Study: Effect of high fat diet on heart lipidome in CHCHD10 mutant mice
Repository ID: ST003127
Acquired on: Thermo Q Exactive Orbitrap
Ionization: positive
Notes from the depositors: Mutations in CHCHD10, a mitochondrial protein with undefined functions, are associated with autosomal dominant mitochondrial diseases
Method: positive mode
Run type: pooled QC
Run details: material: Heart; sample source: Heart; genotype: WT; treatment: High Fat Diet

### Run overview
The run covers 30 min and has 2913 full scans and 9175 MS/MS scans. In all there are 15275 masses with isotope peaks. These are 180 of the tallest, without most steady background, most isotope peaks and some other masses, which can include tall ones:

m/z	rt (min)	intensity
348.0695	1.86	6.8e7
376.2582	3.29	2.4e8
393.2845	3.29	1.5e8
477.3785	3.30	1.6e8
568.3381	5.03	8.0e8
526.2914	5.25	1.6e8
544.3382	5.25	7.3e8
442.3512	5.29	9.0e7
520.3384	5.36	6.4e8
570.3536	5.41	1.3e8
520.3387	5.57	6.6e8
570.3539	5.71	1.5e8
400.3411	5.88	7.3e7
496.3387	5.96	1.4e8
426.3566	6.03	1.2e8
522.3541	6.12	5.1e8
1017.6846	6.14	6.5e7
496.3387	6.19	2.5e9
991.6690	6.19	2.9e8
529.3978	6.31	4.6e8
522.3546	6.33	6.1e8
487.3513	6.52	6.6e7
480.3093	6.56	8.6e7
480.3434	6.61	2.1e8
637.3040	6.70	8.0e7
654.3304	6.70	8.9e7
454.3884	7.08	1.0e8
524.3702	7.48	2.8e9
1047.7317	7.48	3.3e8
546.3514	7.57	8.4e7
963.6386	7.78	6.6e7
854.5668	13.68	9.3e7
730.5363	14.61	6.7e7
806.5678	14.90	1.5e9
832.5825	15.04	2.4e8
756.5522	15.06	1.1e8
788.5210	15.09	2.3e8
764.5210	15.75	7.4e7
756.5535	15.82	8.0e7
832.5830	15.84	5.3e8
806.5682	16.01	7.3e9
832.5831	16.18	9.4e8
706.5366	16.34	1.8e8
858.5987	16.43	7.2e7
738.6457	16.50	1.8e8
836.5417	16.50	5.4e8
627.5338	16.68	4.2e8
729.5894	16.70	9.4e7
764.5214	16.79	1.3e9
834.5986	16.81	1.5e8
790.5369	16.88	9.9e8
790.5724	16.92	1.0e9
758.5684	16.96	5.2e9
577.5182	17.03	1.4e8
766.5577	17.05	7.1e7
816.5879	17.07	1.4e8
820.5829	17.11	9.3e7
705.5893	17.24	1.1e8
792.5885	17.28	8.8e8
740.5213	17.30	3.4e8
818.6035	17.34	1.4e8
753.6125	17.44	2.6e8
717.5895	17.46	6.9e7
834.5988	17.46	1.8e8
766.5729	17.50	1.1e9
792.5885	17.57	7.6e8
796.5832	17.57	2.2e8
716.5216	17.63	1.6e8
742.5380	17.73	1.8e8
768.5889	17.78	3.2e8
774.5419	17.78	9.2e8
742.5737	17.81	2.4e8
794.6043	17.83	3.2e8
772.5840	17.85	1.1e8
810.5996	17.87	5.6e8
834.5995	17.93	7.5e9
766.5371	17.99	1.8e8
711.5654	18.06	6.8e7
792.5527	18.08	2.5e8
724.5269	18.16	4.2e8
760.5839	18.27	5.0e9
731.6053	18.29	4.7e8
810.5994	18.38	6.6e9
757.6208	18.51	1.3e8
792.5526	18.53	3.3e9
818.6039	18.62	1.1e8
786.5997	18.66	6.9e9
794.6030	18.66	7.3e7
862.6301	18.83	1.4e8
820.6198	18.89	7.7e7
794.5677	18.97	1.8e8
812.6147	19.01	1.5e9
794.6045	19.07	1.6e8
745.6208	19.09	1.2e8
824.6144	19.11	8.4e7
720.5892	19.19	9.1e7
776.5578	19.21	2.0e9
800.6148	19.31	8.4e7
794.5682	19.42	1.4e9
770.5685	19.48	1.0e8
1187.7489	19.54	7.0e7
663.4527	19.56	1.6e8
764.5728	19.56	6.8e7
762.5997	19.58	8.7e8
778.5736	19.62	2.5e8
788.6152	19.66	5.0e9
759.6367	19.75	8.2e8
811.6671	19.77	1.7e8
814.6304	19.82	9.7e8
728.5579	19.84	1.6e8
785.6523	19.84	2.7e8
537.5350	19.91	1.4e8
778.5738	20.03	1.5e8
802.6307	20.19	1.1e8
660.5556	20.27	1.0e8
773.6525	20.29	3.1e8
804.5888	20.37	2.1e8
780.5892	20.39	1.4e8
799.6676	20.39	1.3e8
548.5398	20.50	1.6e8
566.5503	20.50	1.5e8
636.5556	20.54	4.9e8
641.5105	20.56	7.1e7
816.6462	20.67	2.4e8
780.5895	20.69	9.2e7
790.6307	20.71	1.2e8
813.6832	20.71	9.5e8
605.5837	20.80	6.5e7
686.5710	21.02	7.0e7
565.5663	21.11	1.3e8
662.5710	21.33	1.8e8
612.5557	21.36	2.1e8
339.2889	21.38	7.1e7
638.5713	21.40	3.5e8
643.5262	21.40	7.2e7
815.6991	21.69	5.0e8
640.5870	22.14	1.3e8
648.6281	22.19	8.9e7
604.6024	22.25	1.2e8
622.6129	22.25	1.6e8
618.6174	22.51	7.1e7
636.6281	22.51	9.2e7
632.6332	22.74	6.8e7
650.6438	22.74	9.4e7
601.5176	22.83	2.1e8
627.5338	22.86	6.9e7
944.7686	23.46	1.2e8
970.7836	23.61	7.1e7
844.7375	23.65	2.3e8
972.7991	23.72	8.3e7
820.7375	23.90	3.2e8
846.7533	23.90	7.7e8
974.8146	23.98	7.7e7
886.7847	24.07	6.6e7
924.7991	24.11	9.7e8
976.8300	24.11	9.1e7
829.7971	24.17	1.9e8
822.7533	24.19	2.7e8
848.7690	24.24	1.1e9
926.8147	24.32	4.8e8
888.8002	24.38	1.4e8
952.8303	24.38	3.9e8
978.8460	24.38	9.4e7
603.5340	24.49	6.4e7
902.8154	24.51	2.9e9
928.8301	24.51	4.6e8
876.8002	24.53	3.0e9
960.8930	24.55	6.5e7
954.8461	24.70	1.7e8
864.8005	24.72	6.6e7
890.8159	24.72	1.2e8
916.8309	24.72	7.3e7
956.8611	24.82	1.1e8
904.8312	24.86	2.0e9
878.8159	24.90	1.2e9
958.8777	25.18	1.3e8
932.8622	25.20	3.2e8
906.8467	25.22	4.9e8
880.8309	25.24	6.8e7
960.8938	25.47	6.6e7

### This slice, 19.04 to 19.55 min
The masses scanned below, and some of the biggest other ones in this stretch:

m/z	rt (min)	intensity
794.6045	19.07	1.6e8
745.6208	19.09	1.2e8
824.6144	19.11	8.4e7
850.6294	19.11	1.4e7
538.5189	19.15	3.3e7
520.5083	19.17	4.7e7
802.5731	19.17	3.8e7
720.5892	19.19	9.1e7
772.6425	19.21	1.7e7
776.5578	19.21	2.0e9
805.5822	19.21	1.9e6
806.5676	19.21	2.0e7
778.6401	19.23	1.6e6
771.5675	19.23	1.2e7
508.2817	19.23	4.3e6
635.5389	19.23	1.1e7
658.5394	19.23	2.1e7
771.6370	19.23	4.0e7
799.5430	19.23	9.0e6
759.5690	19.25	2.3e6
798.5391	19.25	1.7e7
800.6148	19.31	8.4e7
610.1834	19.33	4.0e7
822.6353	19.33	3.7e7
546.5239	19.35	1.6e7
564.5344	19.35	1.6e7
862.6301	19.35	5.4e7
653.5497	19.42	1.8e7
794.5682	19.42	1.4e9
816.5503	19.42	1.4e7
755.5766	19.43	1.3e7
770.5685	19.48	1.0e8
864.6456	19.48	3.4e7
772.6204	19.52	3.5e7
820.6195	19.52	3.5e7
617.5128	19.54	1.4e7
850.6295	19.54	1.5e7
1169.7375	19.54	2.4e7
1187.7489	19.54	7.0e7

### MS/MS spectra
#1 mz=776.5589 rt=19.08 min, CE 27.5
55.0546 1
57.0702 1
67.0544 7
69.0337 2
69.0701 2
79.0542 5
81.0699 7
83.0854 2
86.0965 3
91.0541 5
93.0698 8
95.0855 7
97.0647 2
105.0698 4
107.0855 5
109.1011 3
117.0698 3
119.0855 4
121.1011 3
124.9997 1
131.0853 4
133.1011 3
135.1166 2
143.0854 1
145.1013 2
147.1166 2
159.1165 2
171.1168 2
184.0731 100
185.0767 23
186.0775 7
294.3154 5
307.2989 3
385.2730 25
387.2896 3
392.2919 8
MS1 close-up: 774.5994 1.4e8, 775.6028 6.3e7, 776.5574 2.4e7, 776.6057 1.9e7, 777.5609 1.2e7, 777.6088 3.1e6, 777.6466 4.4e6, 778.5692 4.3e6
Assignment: Tentative composition C45H79NO7P+. Likely class: Glycerophospholipids.
Peak formulas, by exact mass:
  67.0544: C5H7+
  79.0542: C6H7+
  81.0699: C6H9+
  91.0541: C7H7+
  93.0698: C7H9+
  95.0855: C7H11+
  105.0698: C8H9+
  107.0855: C8H11+
  119.0855: C9H11+
  294.3154: C20H40N+
  385.2730: C25H37O3+
  392.2919: C20H43NO4P+

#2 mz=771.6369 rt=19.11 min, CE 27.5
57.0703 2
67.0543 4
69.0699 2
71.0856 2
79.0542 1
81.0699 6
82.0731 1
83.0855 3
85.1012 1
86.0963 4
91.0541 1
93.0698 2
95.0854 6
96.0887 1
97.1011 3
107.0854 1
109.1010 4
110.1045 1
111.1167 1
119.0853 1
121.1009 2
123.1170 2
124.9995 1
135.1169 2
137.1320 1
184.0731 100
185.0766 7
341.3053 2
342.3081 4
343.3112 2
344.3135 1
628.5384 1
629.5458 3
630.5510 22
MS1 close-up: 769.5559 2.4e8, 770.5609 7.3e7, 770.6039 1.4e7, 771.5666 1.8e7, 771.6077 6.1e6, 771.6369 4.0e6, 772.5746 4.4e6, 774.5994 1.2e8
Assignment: A weak lead: SM 39:2;O2, C44H87N2O6P, [M+H]+. The spectrum may be mixed.
Peak formulas, by exact mass:
  81.0699: C6H9+
  95.0854: C7H11+

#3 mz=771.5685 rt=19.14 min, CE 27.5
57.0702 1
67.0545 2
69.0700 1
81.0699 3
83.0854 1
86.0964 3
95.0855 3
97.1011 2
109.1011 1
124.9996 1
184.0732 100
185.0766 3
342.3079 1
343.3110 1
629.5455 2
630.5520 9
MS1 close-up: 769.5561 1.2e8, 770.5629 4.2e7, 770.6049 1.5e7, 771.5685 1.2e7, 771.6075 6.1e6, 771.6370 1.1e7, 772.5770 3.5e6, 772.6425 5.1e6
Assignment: Tentative composition C42H80N2O8P+. The spectrum may be mixed.

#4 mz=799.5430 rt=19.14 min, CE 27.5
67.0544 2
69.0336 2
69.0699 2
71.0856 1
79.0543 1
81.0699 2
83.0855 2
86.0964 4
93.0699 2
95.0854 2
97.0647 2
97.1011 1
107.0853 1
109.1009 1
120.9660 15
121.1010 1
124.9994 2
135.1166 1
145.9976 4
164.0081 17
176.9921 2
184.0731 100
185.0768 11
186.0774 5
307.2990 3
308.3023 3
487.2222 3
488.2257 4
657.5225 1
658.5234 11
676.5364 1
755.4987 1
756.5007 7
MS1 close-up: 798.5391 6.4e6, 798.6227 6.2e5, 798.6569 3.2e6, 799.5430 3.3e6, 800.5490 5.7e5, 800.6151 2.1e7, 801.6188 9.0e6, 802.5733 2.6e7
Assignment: Tentative composition C45H78NNaO7P+. Likely class: Glycerophospholipids. What was isolated is the M+1 isotope of that ion.

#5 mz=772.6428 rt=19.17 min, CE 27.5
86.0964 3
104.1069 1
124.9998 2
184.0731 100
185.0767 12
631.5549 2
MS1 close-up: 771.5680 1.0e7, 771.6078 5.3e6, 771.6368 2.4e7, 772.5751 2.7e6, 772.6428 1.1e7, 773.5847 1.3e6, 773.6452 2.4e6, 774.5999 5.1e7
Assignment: Likely the lipid SM 39:2;O2 (C44H87N2O6P, [M+H]+). What was isolated is the M+1 isotope of that ion.

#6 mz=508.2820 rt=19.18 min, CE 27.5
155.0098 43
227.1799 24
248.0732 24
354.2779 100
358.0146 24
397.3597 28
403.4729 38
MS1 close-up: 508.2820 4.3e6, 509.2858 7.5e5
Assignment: Composition C27H43NO6P+; not identified further. Another ion of the same compound would help confirm this.
Peak formulas, by exact mass:
  155.0098: C3H8O5P+
  227.1799: C17H23+

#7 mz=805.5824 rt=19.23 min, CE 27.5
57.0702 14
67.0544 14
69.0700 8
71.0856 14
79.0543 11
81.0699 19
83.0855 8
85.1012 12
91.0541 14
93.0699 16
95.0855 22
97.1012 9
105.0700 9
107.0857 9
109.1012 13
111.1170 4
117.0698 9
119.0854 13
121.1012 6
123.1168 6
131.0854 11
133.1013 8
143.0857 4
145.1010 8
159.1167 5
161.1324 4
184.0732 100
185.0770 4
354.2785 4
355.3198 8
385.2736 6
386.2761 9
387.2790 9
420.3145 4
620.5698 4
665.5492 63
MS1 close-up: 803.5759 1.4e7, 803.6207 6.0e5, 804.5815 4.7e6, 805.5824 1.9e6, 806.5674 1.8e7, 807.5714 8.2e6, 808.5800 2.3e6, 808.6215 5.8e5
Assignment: Tentative composition C46H82N2O7P+. Another ion of the same compound would help confirm this.
Peak formulas, by exact mass:
  57.0702: C4H9+
  67.0544: C5H7+
  69.0700: C5H9+
  71.0856: C5H11+
  79.0543: C6H7+
  81.0699: C6H9+
  83.0855: C6H11+
  85.1012: C6H13+
  91.0541: C7H7+
  93.0699: C7H9+
  95.0855: C7H11+
  97.1012: C7H13+
  105.0700: C8H9+
  107.0857: C8H11+
  109.1012: C8H13+
  117.0698: C9H9+
  119.0854: C9H11+
  121.1012: C9H13+
  123.1168: C9H15+
  131.0854: C10H11+
  133.1013: C10H13+
  145.1010: C11H13+
  159.1167: C12H15+
  355.3198: C22H43O3+
  385.2736: C25H37O3+
  387.2790: C27H35N2+

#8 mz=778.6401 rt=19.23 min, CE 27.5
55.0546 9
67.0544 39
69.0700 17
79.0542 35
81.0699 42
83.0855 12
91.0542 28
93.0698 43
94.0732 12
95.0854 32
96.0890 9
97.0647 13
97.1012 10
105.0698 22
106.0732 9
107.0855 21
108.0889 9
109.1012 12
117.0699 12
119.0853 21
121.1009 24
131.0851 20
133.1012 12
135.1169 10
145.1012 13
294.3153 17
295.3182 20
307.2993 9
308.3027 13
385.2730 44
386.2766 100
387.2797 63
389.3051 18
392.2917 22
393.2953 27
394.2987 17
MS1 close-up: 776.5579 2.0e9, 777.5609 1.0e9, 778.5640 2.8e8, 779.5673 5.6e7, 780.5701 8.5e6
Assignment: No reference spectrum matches. No formula scored well. Small ions: 145.1012 C11H13+, 135.1169 C10H15+, 133.1012 C10H13+, 131.0851 C10H11+, 121.1009 C9H13+, 119.0853 C9H11+, 117.0699 C9H9+, 109.1012 C8H13+, 107.0855 C8H11+, 105.0698 C8H9+, 97.1012 C7H13+, 97.0647 C6H9O+, 95.0854 C7H11+, 93.0698 C7H9+, 91.0542 C7H7+, 83.0855 C6H11+, 81.0699 C6H9+, 79.0542 C6H7+, 69.0700 C5H9+, 67.0544 C5H7+, 55.0546 C4H7+. Possible markers: 91.0542 (benzyl or tropylium). The spectrum may be mixed.

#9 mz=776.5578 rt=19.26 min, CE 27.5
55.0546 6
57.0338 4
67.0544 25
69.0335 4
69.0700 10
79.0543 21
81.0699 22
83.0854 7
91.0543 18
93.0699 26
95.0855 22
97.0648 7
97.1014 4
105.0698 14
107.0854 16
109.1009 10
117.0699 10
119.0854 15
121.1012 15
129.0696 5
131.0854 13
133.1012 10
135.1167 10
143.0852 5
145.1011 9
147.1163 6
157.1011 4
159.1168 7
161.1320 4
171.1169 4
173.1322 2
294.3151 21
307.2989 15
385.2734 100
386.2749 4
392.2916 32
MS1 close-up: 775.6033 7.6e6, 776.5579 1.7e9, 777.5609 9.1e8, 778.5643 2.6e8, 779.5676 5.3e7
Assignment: Composition C45H79NO7P+; not identified further. Likely class: Glycerophospholipids.
Peak formulas, by exact mass:
  55.0546: C4H7+
  57.0338: C3H5O+
  67.0544: C5H7+
  69.0700: C5H9+
  79.0543: C6H7+
  81.0699: C6H9+
  83.0854: C6H11+
  91.0543: C7H7+
  93.0699: C7H9+
  95.0855: C7H11+
  97.0648: C6H9O+
  105.0698: C8H9+
  107.0854: C8H11+
  109.1009: C8H13+
  117.0699: C9H9+
  119.0854: C9H11+
  121.1012: C9H13+
  129.0696: C10H9+
  131.0854: C10H11+
  133.1012: C10H13+
  135.1167: C10H15+
  143.0852: C11H11+
  145.1011: C11H13+
  147.1163: C11H15+
  157.1011: C12H13+
  159.1168: C12H15+
  161.1320: C12H17+
  294.3151: C20H40N+
  307.2989: C21H39O+
  385.2734: C25H37O3+
  392.2916: C20H43NO4P+

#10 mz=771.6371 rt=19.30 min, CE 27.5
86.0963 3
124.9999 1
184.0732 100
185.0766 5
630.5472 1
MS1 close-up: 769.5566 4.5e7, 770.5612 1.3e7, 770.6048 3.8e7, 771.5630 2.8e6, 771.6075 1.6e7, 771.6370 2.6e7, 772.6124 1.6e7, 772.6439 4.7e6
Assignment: SM 39:2;O2, C44H87N2O6P, [M+H]+; sphingomyelin by its class-specific fragments. Sum composition; the individual chains are not resolved.

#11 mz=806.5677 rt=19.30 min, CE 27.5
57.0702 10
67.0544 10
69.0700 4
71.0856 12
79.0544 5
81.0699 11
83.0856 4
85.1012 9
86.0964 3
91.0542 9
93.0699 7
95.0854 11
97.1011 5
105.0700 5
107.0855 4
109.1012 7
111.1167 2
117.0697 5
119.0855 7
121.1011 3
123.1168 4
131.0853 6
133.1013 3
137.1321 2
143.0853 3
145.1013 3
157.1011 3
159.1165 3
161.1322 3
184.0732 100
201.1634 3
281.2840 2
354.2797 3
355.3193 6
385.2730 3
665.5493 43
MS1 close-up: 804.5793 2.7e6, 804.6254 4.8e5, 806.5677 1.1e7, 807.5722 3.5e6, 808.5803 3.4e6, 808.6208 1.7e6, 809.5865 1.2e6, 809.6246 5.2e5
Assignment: Composition C46H81NO8P+; not identified further.
Peak formulas, by exact mass:
  57.0702: C4H9+
  67.0544: C5H7+
  71.0856: C5H11+
  79.0544: C6H7+
  81.0699: C6H9+
  83.0856: C6H11+
  85.1012: C6H13+
  91.0542: C7H7+
  93.0699: C7H9+
  95.0854: C7H11+
  97.1011: C7H13+
  105.0700: C8H9+
  107.0855: C8H11+
  109.1012: C8H13+
  117.0697: C9H9+
  119.0855: C9H11+
  123.1168: C9H15+
  131.0853: C10H11+
  355.3193: C22H43O3+
  665.5493: C44H73O4+

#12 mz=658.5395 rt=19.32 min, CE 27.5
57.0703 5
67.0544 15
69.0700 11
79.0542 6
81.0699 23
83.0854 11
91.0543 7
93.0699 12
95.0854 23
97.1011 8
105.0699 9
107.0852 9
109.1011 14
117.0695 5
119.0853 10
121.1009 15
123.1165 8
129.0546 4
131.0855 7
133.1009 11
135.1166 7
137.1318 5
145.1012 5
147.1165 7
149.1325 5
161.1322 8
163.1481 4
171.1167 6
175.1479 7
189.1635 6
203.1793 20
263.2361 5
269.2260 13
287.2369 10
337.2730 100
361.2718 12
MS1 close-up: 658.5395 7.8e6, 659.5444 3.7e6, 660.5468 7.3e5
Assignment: Tentative composition C41H72NO5+.
Peak formulas, by exact mass:
  57.0703: C4H9+
  67.0544: C5H7+
  69.0700: C5H9+
  79.0542: C6H7+
  81.0699: C6H9+
  83.0854: C6H11+
  91.0543: C7H7+
  93.0699: C7H9+
  95.0854: C7H11+
  97.1011: C7H13+
  105.0699: C8H9+
  107.0852: C8H11+
  109.1011: C8H13+
  117.0695: C9H9+
  119.0853: C9H11+
  121.1009: C9H13+
  123.1165: C9H15+
  129.0546: C6H9O3+
  131.0855: C10H11+
  133.1009: C10H13+
  135.1166: C10H15+
  137.1318: C10H17+
  145.1012: C11H13+
  147.1165: C11H15+
  149.1325: C11H17+
  161.1322: C12H17+
  163.1481: C12H19+
  171.1167: C13H15+
  175.1479: C13H19+
  189.1635: C14H21+
  203.1793: C15H23+
  263.2361: C18H31O+
  269.2260: C20H29+
  287.2369: C20H31O+
  337.2730: C21H37O3+

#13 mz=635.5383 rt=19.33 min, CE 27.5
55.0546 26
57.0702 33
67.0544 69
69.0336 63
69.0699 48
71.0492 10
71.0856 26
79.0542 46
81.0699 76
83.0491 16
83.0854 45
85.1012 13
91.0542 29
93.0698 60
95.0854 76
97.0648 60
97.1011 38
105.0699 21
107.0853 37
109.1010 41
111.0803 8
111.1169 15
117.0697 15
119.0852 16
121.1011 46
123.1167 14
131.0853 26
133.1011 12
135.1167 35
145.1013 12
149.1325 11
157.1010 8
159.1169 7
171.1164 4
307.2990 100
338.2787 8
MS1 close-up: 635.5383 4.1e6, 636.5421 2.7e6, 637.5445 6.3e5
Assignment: Tentative composition C43H71O3+.
Peak formulas, by exact mass:
  55.0546: C4H7+
  57.0702: C4H9+
  67.0544: C5H7+
  69.0336: C4H5O+
  69.0699: C5H9+
  71.0492: C4H7O+
  71.0856: C5H11+
  79.0542: C6H7+
  81.0699: C6H9+
  83.0491: C5H7O+
  83.0854: C6H11+
  85.1012: C6H13+
  91.0542: C7H7+
  93.0698: C7H9+
  95.0854: C7H11+
  97.0648: C6H9O+
  97.1011: C7H13+
  105.0699: C8H9+
  107.0853: C8H11+
  109.1010: C8H13+
  111.0803: C7H11O+
  111.1169: C8H15+
  117.0697: C9H9+
  119.0852: C9H11+
  121.1011: C9H13+
  123.1167: C9H15+
  131.0853: C10H11+
  133.1011: C10H13+
  135.1167: C10H15+
  145.1013: C11H13+
  149.1325: C11H17+
  157.1010: C12H13+
  159.1169: C12H15+
  171.1164: C13H15+
  307.2990: C21H39O+

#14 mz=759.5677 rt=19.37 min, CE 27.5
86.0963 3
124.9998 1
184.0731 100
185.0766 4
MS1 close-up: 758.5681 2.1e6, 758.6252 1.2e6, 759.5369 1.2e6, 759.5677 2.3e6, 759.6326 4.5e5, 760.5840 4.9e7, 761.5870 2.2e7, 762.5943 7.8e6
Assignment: Likely the lipid PC 34:2 (C42H80NO8P, [M+H]+). What was isolated is the M+1 isotope of that ion.

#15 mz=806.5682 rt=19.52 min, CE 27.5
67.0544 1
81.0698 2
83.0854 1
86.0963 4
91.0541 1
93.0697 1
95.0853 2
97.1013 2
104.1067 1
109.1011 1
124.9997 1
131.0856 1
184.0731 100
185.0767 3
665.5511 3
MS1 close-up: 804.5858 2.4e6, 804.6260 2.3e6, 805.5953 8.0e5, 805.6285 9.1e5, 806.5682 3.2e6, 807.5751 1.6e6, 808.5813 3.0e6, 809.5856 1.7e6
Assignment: Lipid PC 38:6 (C46H80NO8P, [M+H]+); chains and positions are not fixed.

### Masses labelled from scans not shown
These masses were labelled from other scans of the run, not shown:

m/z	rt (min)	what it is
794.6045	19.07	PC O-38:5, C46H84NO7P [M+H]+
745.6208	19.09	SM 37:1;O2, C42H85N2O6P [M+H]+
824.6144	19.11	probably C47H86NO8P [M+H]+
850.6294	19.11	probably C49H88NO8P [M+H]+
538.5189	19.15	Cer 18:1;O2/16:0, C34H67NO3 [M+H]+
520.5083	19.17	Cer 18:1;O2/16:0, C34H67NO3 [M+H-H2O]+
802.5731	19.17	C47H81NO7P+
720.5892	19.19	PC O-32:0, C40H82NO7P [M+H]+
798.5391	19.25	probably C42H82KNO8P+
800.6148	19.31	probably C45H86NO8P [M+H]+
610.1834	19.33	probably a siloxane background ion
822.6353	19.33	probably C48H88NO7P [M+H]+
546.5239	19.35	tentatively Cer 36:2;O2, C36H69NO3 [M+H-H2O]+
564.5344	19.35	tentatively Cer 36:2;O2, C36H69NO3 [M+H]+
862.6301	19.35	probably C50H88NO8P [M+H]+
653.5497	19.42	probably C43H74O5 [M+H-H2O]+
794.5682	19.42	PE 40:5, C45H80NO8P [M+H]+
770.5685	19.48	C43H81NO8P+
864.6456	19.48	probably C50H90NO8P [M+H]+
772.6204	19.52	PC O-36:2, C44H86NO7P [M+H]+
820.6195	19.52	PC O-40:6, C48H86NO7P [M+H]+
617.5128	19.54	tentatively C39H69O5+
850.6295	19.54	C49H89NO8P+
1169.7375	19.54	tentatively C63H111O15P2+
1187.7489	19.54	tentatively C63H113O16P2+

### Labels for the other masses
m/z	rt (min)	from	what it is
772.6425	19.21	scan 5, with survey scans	probably an isotope peak of 771.6370
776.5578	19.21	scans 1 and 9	tentatively C45H79NO7P+
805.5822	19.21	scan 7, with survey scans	probably an isotope peak of 802.5731, and not the ion that its scan alone suggests
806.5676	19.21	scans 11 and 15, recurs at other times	PC 38:6, C46H80NO8P [M+H]+ (perhaps background, or a peak's tail)
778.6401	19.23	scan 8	unknown
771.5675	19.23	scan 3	tentatively C42H80N2O8P+ (the spectrum may be mixed)
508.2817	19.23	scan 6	probably C27H43NO6P+
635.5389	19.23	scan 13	tentatively C43H71O3+
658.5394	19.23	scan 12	tentatively C41H72NO5+
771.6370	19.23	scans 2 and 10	SM 39:2;O2, C44H87N2O6P [M+H]+
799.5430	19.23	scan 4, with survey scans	probably an isotope peak of 798.5391
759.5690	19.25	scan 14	perhaps an isotope peak of C42H81NO8P+
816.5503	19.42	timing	probably [M+Na]+ of the molecule that gives 794.5682 (PE 40:5)
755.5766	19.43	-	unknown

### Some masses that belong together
- At 19.42 min, 2 masses probably come from one molecule, PE 40:5 (C45H80NO8P): 794.5682 [M+H]+ and 816.5503 [M+Na]+.